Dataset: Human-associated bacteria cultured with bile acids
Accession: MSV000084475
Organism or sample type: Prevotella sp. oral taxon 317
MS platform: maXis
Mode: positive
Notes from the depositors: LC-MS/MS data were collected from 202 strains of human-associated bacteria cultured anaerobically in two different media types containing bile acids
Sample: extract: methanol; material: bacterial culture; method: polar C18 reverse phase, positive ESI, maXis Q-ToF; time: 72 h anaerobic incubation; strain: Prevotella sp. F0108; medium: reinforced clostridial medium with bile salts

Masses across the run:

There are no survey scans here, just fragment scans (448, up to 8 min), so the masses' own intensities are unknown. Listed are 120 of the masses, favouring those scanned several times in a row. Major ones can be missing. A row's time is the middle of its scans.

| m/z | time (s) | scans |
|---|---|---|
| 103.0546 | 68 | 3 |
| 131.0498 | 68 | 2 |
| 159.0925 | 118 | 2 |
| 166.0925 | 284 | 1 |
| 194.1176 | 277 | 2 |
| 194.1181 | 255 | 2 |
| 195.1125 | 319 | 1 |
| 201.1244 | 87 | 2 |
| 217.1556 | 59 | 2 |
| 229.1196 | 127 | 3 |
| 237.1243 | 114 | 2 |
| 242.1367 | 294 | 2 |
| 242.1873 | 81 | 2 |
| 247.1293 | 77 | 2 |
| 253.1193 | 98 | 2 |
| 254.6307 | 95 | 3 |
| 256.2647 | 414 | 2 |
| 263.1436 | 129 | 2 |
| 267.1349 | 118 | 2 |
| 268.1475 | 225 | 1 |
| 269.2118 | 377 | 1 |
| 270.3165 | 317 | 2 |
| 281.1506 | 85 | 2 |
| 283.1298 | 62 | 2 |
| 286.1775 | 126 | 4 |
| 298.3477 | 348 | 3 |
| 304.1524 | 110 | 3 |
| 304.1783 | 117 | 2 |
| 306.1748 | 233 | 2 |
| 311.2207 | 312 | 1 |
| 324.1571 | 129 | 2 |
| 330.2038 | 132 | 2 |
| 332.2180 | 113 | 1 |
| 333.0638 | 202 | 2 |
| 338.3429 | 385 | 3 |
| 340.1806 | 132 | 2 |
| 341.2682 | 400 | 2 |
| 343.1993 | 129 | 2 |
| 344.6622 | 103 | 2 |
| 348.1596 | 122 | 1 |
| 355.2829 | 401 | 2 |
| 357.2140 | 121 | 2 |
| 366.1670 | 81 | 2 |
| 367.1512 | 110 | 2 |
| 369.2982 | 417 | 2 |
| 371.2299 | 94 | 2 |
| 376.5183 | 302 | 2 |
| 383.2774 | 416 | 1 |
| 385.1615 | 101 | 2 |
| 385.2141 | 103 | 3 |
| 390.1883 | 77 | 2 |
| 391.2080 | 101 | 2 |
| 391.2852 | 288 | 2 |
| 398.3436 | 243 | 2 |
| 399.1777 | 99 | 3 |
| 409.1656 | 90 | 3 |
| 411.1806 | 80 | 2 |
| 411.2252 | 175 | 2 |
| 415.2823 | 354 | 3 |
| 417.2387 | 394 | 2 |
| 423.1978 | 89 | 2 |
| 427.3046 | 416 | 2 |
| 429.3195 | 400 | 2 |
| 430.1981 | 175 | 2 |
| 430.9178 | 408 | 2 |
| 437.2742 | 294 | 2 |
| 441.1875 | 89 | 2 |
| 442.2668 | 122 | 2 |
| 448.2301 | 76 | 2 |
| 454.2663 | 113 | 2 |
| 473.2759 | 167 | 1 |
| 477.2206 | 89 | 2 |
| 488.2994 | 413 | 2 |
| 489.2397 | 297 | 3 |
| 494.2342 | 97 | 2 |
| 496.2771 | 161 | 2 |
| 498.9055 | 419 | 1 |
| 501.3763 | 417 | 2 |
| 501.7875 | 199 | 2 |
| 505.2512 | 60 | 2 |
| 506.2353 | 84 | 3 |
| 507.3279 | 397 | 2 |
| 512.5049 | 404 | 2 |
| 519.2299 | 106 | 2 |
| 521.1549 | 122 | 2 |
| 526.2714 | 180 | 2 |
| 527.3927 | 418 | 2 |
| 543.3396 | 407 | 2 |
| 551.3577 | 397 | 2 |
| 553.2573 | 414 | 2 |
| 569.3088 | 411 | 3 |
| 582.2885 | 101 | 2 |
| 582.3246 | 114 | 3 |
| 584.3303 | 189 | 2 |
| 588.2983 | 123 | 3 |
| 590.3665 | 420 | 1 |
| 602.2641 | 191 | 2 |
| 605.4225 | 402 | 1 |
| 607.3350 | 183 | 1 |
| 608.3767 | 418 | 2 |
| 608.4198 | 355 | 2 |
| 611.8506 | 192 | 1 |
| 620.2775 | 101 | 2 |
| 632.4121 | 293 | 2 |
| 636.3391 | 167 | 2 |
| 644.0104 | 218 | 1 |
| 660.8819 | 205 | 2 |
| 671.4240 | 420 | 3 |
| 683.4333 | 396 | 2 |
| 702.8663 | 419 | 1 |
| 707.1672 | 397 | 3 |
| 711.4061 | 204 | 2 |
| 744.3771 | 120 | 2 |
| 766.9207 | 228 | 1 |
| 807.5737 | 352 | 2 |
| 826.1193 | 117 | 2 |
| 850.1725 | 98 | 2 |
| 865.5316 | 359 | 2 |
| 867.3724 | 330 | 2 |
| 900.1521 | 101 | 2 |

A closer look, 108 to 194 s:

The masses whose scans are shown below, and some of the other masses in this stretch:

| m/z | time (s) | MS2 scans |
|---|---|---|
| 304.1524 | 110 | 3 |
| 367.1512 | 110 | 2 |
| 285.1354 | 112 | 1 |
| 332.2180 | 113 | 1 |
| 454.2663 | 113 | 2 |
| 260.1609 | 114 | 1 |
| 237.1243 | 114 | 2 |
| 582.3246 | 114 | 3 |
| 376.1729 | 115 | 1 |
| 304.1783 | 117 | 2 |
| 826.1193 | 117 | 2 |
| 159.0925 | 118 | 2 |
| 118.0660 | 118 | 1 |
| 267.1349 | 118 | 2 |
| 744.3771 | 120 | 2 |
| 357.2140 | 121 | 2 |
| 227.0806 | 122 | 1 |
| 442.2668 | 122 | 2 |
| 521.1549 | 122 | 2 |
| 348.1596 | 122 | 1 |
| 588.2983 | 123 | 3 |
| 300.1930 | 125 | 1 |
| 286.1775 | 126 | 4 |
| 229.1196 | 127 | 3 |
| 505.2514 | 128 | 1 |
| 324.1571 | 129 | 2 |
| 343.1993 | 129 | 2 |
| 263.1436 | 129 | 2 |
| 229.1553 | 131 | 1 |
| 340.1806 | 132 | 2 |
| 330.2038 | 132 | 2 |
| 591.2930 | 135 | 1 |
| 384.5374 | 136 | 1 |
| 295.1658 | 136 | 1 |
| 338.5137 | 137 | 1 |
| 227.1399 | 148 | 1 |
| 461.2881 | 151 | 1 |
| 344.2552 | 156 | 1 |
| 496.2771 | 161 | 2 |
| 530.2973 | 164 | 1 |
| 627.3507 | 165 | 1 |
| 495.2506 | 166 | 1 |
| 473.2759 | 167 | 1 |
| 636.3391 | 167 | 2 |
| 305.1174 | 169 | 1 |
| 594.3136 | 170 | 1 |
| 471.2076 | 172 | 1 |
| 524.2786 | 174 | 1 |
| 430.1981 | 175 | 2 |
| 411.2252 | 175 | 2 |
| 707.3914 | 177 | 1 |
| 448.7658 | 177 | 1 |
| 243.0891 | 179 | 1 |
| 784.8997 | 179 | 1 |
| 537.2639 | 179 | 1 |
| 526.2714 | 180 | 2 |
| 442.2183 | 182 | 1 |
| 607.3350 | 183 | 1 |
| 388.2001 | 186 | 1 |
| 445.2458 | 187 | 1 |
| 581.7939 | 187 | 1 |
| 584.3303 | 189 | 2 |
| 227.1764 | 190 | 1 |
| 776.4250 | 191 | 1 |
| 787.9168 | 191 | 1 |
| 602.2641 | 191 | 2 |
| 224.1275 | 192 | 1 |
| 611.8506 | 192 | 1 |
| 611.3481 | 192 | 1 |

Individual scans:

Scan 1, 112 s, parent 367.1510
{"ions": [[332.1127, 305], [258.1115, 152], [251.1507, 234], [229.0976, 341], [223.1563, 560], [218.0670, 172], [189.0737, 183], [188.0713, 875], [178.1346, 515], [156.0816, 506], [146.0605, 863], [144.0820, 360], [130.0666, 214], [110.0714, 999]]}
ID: Composition C17H23N2O7+; not identified further.
Peak assignments:
- m/z 146.0605 C9H8NO+
- m/z 156.0816 C11H10N+
- m/z 178.1346 C12H18O+•
- m/z 188.0713 C11H10NO2+
- m/z 218.0670 C8H12NO6+
- m/z 223.1563 C13H21NO2+•
- m/z 229.0976 C13H13N2O2+
- m/z 251.1507 C14H21NO3+•
- m/z 258.1115 C15H16NO3+
- m/z 332.1127 C17H18NO6+ loss of H2O + NH3

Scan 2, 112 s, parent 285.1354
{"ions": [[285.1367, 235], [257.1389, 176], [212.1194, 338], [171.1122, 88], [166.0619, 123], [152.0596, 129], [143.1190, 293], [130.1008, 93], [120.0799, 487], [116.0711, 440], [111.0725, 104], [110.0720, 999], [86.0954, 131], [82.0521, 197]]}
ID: [M+H]+ of C15H16N4O2; a weak lead is CYCLO(-HIS-PHE), O=C1NC(Cc2cnc[nH]2)C(=O)NC1Cc1ccccc1 or something close to it. Likely class: Carboxylic acids and derivatives.
Peak assignments:
- m/z 110.0720 C5H8N3+
- m/z 116.0711 C5H10NO2+
- m/z 120.0799 C8H10N+
- m/z 166.0619 C7H8N3O2+
- m/z 257.1389 C14H17N4O+ loss of CO
- m/z 285.1367 precursor

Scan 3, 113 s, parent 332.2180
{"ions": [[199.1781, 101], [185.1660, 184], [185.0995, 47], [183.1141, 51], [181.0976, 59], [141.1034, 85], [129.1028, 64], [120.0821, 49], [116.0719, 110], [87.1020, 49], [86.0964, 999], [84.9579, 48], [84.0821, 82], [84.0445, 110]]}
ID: Ion C15H30N3O5+, likely [M+H]+ of C15H29N3O5; structure open.
Structure candidates for C15H29N3O5 [M+H]+, most likely first:
- Marimastat, CNC(=O)C(NC(=O)C(CC(C)C)C(O)C(=O)NO)C(C)(C)C: 35%
- Ile-Ile-Ser, CCC(C)C(N)C(=O)NC(C(=O)NC(CO)C(=O)O)C(C)CC: 9%
- Ile-Leu-Ser, CCC(C)C(N)C(=O)NC(CC(C)C)C(=O)NC(CO)C(=O)O: 8%
- Leu-Leu-Ser, CC(C)CC(N)C(=O)NC(CC(C)C)C(=O)NC(CO)C(=O)O: 8%
- Leu-Val-Thr, CC(C)CC(N)C(=O)NC(C(=O)NC(C(=O)O)C(C)O)C(C)C: 7%
- something else: 33%
Peak assignments:
- m/z 84.0445 C4H6NO+
- m/z 86.0964 C5H12N+
- m/z 129.1028 C6H13N2O+
- m/z 181.0976 C9H13N2O2+

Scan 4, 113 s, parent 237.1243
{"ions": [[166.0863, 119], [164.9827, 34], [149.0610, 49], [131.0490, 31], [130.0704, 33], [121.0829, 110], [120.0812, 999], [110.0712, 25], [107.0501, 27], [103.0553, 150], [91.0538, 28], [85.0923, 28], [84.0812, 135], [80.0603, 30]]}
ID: Ion C12H17N2O3+, likely [M+H]+ of C12H16N2O3; structure open. Likely class: Carboxylic acids and derivatives. A better scan would help confirm this.
Structure candidates for C12H16N2O3 [M+H]+, most likely first:
- Ala-phe, CC(N)C(=O)NC(Cc1ccccc1)C(=O)O: 15%
- something else: 85%
Peak assignments:
- m/z 84.0812 C5H10N+
- m/z 120.0812 C8H10N+
- m/z 166.0863 C9H12NO2+ loss of C3H5NO

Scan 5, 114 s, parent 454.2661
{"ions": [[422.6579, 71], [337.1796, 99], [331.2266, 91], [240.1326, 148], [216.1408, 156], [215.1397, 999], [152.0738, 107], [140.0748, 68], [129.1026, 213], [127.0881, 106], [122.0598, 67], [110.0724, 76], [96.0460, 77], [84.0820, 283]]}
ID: Ion C21H36N5O6+, likely [M+H]+ of C21H35N5O6; structure open. Likely class: Polypeptides. A better scan would help confirm this.
Structure candidates for C21H35N5O6 [M+H]+, most likely first:
- CC(C)C(NC(=O)C1CCCN1C(=O)C(CCCCN)NC(=O)C1CCC(=O)N1)C(=O)O (in silico): 20%
- something else: 80%
Peak assignments:
- m/z 122.0598 C7H8NO+
- m/z 129.1026 C6H13N2O+
- m/z 215.1397 C10H19N2O3+

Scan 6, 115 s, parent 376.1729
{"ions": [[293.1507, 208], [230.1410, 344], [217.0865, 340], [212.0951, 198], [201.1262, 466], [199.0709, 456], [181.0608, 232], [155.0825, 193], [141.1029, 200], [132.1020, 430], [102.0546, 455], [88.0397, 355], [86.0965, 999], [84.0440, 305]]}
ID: Tentative composition C15H26N3O8+.
Structure candidates for C15H25N3O8 [M+H]+, most likely first:
- Glu-Asp-Leu, CC(C)CC(NC(=O)C(CC(=O)O)NC(=O)C(N)CCC(=O)O)C(=O)O: 19%
- Glu-Asp-Ile, CCC(C)C(NC(=O)C(CC(=O)O)NC(=O)C(N)CCC(=O)O)C(=O)O: 8%
- Asp-Glu-Ile, CCC(C)C(NC(=O)C(CCC(=O)O)NC(=O)C(N)CC(=O)O)C(=O)O: 7%
- Asp-Glu-Leu, CC(C)CC(NC(=O)C(CCC(=O)O)NC(=O)C(N)CC(=O)O)C(=O)O: 5%
- Asp-Ile-Glu, CCC(C)C(NC(=O)C(N)CC(=O)O)C(=O)NC(CCC(=O)O)C(=O)O: 4%
- something else: 57%
Peak assignments:
- m/z 84.0440 C4H6NO+
- m/z 86.0965 C5H12N+
- m/z 88.0397 C3H6NO2+
- m/z 102.0546 C4H8NO2+
- m/z 132.1020 C6H14NO2+
- m/z 141.1029 C7H13N2O+
- m/z 155.0825 C7H11N2O2+
- m/z 181.0608 C8H9N2O3+
- m/z 199.0709 C8H11N2O4+
- m/z 212.0951 C13H12N2O+•
- m/z 217.0865 C13H13O3+
- m/z 230.1410 C14H18N2O+•

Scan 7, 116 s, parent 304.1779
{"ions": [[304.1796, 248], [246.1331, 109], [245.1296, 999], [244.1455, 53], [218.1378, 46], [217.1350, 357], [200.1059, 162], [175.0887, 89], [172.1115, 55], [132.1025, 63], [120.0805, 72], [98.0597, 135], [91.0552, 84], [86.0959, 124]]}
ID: [M+H]+ of C15H21N5O2; probably N=C(N)NCCCC1NC(=O)C(Cc2ccccc2)NC1=O or a near isomer. Likely class: Carboxylic acids and derivatives.
Peak assignments:
- m/z 86.0959 C5H12N+
- m/z 98.0597 C5H8NO+
- m/z 120.0805 C8H10N+
- m/z 132.1025 C6H14NO2+
- m/z 172.1115 C12H14N+
- m/z 244.1455 C14H18N3O+ loss of CH4N2O
- m/z 245.1296 C14H17N2O2+ loss of CH5N3
- m/z 304.1796 precursor

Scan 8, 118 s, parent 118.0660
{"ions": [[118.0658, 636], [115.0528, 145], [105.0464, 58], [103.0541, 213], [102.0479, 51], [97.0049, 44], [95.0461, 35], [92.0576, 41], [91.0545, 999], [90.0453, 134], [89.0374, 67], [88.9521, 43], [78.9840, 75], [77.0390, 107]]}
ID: Composition C8H8N+; not identified further. A better scan would help confirm this.
Peak assignments:
- m/z 77.0390 C6H5+ loss of C2H3N
- m/z 91.0545 C7H7+ loss of HCN
- m/z 118.0658 precursor

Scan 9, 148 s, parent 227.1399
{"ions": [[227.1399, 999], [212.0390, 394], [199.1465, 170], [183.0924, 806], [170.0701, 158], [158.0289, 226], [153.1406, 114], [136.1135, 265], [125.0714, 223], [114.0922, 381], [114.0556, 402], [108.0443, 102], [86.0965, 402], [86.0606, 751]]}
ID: Composition C11H19N2O3+; not identified further. Likely class: Carboxylic acids and derivatives.
Peak assignments:
- m/z 86.0606 C4H8NO+
- m/z 86.0965 C5H12N+
- m/z 108.0443 C6H6NO+
- m/z 114.0556 C5H8NO2+
- m/z 114.0922 C6H12NO+
- m/z 125.0714 C6H9N2O+
- m/z 227.1399 precursor

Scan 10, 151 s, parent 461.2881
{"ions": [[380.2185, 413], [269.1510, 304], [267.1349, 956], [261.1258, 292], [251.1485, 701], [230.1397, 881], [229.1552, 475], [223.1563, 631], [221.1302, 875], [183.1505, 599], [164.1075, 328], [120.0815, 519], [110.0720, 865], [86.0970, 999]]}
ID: Tentative composition C23H37N6O4+.
Peak assignments:
- m/z 86.0970 C5H12N+
- m/z 110.0720 C5H8N3+
- m/z 120.0815 C8H10N+
- m/z 164.1075 C10H14NO+
- m/z 229.1552 C11H21N2O3+
- m/z 267.1349 C13H19N2O4+

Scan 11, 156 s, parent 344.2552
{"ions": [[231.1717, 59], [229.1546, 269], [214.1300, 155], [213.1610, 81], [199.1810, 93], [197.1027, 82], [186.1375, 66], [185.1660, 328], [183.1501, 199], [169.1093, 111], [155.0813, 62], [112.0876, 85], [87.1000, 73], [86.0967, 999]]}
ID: [M+H]+ of C17H33N3O4; a weak lead is Leu-Val-Ile, CCC(C)C(NC(=O)C(NC(=O)C(N)CC(C)C)C(C)C)C(=O)O or something close to it.
Peak assignments:
- m/z 86.0967 C5H12N+
- m/z 112.0876 C5H10N3+
- m/z 155.0813 C7H11N2O2+
- m/z 183.1501 C10H19N2O+
- m/z 199.1810 C11H23N2O+
- m/z 213.1610 C11H21N2O2+
- m/z 229.1546 C11H21N2O3+
- m/z 231.1717 C11H23N2O3+

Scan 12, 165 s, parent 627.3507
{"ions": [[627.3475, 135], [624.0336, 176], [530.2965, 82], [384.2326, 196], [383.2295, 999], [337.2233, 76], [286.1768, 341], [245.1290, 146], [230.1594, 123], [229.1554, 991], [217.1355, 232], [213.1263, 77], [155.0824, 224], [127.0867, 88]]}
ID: [M+H]+ of C32H46N6O7; probably Isoleucine, L-prolyl-phenylalanyl-prolylglycyl-prolyl-, CCC(C)C(NC(=O)C1CCCN1C(=O)CNC(=O)C1CCCN1C(=O)C(Cc1ccccc1)NC(=O)C1CCCN1)C(=O)O or a near isomer. Likely class: Polypeptides.
Peak assignments:
- m/z 127.0867 C6H11N2O+
- m/z 155.0824 C7H11N2O2+
- m/z 229.1554 C11H21N2O3+
- m/z 245.1290 C14H17N2O2+
- m/z 286.1768 C13H24N3O4+
- m/z 383.2295 C18H31N4O5+
- m/z 530.2965 C27H40N5O6+ loss of C5H7NO
- m/z 627.3475 precursor

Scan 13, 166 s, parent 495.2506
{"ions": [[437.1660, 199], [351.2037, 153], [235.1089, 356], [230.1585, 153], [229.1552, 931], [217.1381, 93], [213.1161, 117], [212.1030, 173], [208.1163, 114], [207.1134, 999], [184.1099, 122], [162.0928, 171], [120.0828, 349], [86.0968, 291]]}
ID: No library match. No confident formula. Small ions: 86.0968 C5H12N+. Commonly read as 86.0968 (leucine or isoleucine immonium), though other structures fit.

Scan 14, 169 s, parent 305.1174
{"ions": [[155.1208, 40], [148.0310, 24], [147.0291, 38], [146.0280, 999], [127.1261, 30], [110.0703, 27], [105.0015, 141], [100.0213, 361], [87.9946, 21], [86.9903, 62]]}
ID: Tentative composition C12H21N2O5S+. A better scan would help confirm this.

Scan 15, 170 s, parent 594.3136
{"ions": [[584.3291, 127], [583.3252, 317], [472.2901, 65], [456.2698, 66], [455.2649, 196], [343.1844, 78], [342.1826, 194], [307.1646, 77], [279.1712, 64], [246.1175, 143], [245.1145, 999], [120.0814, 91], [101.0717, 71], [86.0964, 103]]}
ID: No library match. No confident formula. Small ions: 120.0814 C8H10N+, 101.0717 C4H9N2O+, 86.0964 C5H12N+.

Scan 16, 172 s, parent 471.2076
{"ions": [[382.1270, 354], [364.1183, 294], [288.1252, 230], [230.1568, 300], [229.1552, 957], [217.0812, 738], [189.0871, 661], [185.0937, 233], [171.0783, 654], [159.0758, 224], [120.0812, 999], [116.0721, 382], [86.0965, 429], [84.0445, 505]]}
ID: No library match. No confident formula. Small ions: 159.0758 C6H11N2O3+, 120.0812 C8H10N+, 86.0965 C5H12N+, 84.0445 C4H6NO+. Commonly read as 120.0812 (phenylalanine immonium), 86.0965 (leucine or isoleucine immonium), 84.0445 (glutamate or glutamine fragment), though other structures fit.

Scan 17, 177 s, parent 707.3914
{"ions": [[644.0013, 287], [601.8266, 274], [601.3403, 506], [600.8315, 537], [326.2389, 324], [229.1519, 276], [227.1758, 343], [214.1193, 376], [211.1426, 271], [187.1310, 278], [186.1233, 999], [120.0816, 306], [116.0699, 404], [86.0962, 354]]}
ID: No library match. No confident formula. Small ions: 120.0816 C8H10N+, 116.0699 C5H10NO2+, 86.0962 C5H12N+. Commonly read as 120.0816 (phenylalanine immonium), 86.0962 (leucine or isoleucine immonium), though other structures fit.

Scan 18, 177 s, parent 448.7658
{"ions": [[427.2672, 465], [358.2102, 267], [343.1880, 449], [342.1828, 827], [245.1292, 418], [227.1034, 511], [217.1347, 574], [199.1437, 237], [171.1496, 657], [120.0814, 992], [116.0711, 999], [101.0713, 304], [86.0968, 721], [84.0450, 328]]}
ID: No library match. No confident formula. Small ions: 171.1496 C9H19N2O+, 120.0814 C8H10N+, 116.0711 C5H10NO2+, 101.0713 C4H9N2O+, 86.0968 C5H12N+, 84.0450 C4H6NO+. Commonly read as 120.0814 (phenylalanine immonium), 86.0968 (leucine or isoleucine immonium), 84.0450 (glutamate or glutamine fragment), though other structures fit.

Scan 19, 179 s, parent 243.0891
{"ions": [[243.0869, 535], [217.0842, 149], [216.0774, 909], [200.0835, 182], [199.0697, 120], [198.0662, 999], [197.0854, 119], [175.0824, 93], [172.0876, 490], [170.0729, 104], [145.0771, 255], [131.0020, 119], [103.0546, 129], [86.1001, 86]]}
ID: [M+H]+ of C12H10N4O2, probably lumichrome, Cc1cc2nc3[nH]c(=O)[nH]c(=O)c3nc2cc1C. Likely class: Pteridines and derivatives.
Structure candidates for C12H10N4O2 [M+H]+, most likely first:
- lumichrome, Cc1cc2nc3[nH]c(=O)[nH]c(=O)c3nc2cc1C: 82%
- something else: 18%
Peak assignments:
- m/z 103.0546 C8H7+
- m/z 172.0876 C10H10N3+ loss of C2HNO2
- m/z 198.0662 C11H8N3O+ loss of CH3NO
- m/z 216.0774 C11H10N3O2+ loss of HCN
- m/z 217.0842 C11H11N3O2+•
- m/z 243.0869 precursor

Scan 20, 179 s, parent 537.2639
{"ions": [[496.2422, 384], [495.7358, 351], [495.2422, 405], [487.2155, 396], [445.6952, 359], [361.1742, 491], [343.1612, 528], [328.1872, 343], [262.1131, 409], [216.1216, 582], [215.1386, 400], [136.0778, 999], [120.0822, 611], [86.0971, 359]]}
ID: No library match. No confident formula. Small ions: 86.0971 C5H12N+. Commonly read as 86.0971 (leucine or isoleucine immonium), though other structures fit.

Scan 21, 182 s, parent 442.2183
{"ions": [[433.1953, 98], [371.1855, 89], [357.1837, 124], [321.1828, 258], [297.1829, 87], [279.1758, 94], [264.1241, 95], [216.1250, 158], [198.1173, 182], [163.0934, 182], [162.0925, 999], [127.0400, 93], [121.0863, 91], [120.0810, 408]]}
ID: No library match. No confident formula. Small ions: 120.0810 C8H10N+. Commonly read as 120.0810 (phenylalanine immonium), though other structures fit.

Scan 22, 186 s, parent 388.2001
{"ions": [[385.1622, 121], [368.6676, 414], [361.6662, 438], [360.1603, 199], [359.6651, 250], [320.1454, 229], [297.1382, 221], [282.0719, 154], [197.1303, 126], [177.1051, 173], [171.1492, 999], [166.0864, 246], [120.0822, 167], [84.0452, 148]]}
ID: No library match. No confident formula. Losses from the precursor: C3H9NO2 to 297.1382. Small ions: 84.0452 C4H6NO+.

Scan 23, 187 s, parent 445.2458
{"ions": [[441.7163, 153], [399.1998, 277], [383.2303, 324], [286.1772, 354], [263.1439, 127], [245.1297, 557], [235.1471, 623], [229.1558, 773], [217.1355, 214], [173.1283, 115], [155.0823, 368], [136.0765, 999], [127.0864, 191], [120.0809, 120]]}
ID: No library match. No confident formula. Small ions: 136.0765 C8H10NO+, 120.0809 C8H10N+. Commonly read as 136.0765 (tyrosine immonium), though other structures fit.

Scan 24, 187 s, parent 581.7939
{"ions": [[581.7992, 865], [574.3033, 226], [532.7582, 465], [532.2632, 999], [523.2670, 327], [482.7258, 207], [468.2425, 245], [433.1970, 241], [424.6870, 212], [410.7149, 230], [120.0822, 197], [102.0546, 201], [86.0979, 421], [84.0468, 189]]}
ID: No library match. No confident formula. Small ions: 102.0546 C4H8NO2+.

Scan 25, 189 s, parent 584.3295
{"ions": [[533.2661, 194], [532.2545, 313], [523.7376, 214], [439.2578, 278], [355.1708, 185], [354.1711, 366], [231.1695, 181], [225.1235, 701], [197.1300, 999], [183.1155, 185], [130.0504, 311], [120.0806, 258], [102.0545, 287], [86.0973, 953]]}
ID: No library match. No confident formula. Small ions: 130.0504 C5H8NO3+, 120.0806 C8H10N+, 102.0545 C4H8NO2+, 86.0973 C5H12N+. Commonly read as 120.0806 (phenylalanine immonium), 86.0973 (leucine or isoleucine immonium), though other structures fit.

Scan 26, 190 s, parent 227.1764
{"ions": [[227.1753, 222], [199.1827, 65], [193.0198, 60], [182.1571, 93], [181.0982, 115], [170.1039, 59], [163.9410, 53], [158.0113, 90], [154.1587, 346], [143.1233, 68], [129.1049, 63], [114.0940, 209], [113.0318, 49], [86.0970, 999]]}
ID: Ion C12H23N2O2+, likely [M+H]+ of C12H22N2O2; structure open. Likely class: Carboxylic acids and derivatives. A better scan would help confirm this.
Structure candidates for C12H22N2O2 [M+H]+, most likely first:
- Cyclo(L-leucyl-leucyl), CC(C)CC1NC(=O)C(CC(C)C)NC1=O: 30%
- Cyclo-(Leu-Ile), CCC(C)C1N=C(O)C(CC(C)C)N=C1O: 9%
- cyclo(L-isoleucyl-isoleucyl), CCC(C)C1NC(=O)C(C(C)CC)NC1=O: 5%
- something else: 56%
Peak assignments:
- m/z 86.0970 C5H12N+
- m/z 154.1587 C10H20N+ loss of C2H3NO2
- m/z 227.1753 precursor

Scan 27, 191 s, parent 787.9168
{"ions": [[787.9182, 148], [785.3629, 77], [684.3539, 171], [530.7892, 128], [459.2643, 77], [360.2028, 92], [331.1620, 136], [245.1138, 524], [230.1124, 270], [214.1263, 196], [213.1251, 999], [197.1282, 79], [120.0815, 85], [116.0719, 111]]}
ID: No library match. No confident formula. Small ions: 120.0815 C8H10N+.

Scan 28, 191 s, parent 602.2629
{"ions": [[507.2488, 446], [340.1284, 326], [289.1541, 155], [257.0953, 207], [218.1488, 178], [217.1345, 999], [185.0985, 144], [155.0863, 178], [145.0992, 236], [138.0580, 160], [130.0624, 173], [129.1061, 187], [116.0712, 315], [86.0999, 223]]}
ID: Ion C29H40N5O7S+, likely [M+H]+ of C29H39N5O7S; structure open. A better scan would help confirm this.
Structure candidates for C29H39N5O7S [M+H]+, most likely first:
- CSCCC(NC(=O)C1CCC(=O)N1)C(=O)N1CCCC1C(=O)NC(Cc1ccccc1)C(=O)N1CCCC1C(=O)O (in silico): 18%
- something else: 82%
Peak assignments:
- m/z 116.0712 C5H10NO2+
- m/z 138.0580 C4H12NO2S+
- m/z 155.0863 C12H11+
- m/z 185.0985 C10H17OS+
- m/z 217.1345 C13H17N2O+
- m/z 218.1488 C9H20N3O3+
- m/z 289.1541 C16H21N2O3+

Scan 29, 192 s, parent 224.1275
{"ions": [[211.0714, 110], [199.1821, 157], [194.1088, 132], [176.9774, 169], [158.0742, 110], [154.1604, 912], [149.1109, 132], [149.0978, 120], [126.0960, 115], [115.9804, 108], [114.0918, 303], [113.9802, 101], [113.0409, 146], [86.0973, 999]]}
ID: Tentative composition C12H18NO3+. Much of the strong signal is not assigned to this ion.

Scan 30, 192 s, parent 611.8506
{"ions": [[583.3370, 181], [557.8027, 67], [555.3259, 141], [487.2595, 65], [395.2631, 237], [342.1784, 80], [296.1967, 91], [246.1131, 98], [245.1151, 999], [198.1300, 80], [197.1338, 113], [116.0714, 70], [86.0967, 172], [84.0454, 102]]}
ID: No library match. No confident formula. Small ions: 116.0714 C5H10NO2+, 86.0967 C5H12N+. Commonly read as 86.0967 (leucine or isoleucine immonium), though other structures fit.

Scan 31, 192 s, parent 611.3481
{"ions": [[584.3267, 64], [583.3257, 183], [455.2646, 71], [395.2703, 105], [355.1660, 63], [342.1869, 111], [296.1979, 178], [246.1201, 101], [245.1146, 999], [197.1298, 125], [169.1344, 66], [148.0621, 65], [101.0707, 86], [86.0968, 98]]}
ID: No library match. No confident formula. Small ions: 169.1344 C9H17N2O+, 101.0707 C4H9N2O+, 86.0968 C5H12N+.

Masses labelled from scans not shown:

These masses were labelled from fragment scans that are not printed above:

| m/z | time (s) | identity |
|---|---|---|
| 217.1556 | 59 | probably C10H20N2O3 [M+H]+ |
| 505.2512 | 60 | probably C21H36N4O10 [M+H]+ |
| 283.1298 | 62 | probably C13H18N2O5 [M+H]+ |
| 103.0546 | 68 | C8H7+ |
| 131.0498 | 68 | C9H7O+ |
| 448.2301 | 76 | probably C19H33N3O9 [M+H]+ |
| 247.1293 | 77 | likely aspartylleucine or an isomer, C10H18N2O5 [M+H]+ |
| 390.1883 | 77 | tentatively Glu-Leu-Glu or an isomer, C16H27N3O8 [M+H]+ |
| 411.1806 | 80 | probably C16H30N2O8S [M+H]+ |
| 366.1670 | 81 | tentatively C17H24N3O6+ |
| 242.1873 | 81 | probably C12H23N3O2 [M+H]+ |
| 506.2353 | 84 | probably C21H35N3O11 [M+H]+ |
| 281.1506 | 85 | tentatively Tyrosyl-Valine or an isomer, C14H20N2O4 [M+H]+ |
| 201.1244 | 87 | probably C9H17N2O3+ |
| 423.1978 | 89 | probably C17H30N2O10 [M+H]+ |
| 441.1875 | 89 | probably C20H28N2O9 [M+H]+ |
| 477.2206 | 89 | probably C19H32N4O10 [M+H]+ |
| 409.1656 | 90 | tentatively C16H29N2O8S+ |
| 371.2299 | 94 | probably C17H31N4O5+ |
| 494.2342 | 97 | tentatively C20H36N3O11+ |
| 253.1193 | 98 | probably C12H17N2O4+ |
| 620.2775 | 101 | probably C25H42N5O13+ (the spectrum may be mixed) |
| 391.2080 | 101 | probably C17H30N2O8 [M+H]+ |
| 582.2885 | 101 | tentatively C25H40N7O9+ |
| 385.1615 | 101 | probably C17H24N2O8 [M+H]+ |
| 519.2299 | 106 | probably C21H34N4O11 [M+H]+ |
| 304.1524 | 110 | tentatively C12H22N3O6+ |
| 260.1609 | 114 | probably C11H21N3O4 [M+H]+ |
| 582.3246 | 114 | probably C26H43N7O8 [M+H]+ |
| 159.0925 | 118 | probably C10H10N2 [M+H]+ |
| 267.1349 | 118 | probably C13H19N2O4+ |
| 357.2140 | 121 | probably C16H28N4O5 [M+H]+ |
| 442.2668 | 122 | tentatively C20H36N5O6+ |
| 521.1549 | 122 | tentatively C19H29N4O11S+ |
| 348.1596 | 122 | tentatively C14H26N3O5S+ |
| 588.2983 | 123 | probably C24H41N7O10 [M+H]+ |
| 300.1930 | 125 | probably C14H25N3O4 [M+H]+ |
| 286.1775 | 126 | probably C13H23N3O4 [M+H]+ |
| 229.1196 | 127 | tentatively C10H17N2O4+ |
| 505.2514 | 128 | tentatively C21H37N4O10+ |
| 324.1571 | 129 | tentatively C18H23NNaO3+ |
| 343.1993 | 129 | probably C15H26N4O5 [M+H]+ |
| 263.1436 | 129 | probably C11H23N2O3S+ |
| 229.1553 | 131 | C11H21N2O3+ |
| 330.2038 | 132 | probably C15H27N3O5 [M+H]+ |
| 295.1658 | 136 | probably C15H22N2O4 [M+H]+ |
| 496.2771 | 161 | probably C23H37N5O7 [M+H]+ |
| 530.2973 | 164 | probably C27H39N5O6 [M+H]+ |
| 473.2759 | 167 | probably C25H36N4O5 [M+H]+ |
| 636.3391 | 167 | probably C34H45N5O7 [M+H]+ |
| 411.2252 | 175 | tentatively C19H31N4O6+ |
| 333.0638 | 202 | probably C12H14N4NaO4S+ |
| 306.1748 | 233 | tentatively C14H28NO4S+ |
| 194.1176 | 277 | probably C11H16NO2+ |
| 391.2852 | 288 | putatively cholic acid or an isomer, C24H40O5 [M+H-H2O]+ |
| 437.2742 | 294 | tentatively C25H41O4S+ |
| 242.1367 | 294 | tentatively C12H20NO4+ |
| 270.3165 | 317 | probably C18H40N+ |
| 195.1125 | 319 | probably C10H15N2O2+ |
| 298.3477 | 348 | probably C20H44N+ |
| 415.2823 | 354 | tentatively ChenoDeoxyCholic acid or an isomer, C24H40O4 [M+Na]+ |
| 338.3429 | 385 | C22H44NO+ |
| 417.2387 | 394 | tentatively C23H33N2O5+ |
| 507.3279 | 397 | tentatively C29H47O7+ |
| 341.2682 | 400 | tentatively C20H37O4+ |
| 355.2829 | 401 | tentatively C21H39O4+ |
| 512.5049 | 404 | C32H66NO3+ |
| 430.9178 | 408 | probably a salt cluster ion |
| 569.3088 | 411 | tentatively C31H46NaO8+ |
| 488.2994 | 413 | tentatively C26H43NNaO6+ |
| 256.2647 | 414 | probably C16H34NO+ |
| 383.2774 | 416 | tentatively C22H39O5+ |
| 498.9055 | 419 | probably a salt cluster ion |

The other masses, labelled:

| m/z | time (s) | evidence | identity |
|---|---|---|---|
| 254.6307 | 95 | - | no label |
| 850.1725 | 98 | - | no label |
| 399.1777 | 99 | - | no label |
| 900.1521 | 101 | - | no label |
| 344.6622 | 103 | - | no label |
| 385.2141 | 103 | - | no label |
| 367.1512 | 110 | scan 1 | C17H23N2O7+ |
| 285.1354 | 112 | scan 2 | tentatively CYCLO(-HIS-PHE) or an isomer, C15H16N4O2 [M+H]+ |
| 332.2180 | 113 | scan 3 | probably C15H29N3O5 [M+H]+ |
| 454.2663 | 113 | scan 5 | probably C21H35N5O6 [M+H]+ |
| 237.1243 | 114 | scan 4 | probably C12H16N2O3 [M+H]+ |
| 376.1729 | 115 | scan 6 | tentatively C15H26N3O8+ |
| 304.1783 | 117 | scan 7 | likely N=C(N)NCCCC1NC(=O)C(Cc2ccccc2)NC1=O or an isomer, C15H21N5O2 [M+H]+ |
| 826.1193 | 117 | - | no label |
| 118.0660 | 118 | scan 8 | probably C8H8N+ |
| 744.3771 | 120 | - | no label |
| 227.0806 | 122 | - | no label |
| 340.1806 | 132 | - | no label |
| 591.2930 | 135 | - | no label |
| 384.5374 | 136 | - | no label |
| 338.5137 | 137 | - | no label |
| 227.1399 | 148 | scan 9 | C11H19N2O3+ |
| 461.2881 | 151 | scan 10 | tentatively C23H37N6O4+ |
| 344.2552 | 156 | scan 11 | tentatively Leu-Val-Ile or an isomer, C17H33N3O4 [M+H]+ |
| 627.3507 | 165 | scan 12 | likely Isoleucine, L-prolyl-phenylalanyl-prolylglycyl-prolyl- or an isomer, C32H46N6O7 [M+H]+ |
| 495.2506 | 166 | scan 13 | no label |
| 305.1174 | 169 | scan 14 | tentatively C12H21N2O5S+ |
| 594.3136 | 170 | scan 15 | no label |
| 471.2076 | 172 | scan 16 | no label |
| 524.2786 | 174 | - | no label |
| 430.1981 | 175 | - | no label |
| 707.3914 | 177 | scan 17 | no label |
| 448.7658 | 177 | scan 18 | no label |
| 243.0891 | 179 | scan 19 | likely lumichrome, C12H10N4O2 [M+H]+ |
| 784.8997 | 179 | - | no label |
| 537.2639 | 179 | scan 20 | no label |
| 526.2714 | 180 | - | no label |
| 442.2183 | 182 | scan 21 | no label |
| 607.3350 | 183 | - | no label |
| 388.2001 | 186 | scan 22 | no label |
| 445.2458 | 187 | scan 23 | no label |
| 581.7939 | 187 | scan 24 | no label |
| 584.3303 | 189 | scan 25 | no label |
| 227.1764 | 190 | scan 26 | probably C12H22N2O2 [M+H]+ |
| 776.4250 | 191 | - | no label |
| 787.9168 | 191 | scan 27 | no label |
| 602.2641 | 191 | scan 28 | probably C29H39N5O7S [M+H]+ |
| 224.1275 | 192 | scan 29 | tentatively C12H18NO3+ (the spectrum may be mixed) |
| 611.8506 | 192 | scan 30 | no label |
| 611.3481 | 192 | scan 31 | no label |
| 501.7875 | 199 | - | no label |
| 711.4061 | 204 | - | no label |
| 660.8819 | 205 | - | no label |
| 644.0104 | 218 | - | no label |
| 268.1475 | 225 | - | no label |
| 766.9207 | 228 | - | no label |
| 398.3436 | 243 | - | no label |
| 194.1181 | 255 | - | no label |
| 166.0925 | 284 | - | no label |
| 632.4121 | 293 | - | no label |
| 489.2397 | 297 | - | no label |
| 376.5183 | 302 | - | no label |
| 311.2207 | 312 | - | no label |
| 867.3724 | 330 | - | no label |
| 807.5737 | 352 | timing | probably [2M+Na]+ of the molecule that gives 415.2823 (tentatively ChenoDeoxyCholic acid or an isomer) |
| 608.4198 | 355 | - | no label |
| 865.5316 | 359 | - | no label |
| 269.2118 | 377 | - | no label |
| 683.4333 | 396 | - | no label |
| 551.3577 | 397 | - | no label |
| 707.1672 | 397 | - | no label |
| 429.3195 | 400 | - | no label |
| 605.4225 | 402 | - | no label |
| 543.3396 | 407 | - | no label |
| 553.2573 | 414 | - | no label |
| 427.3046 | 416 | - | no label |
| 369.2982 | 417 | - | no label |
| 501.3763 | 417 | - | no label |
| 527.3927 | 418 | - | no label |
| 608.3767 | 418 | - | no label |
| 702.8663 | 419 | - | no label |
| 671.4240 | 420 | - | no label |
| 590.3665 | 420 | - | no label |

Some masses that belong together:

- At 354 s, 2 masses probably come from one molecule, tentatively ChenoDeoxyCholic acid or an isomer (C24H40O4): 415.2823 [M+Na]+ and 807.5737 [2M+Na]+.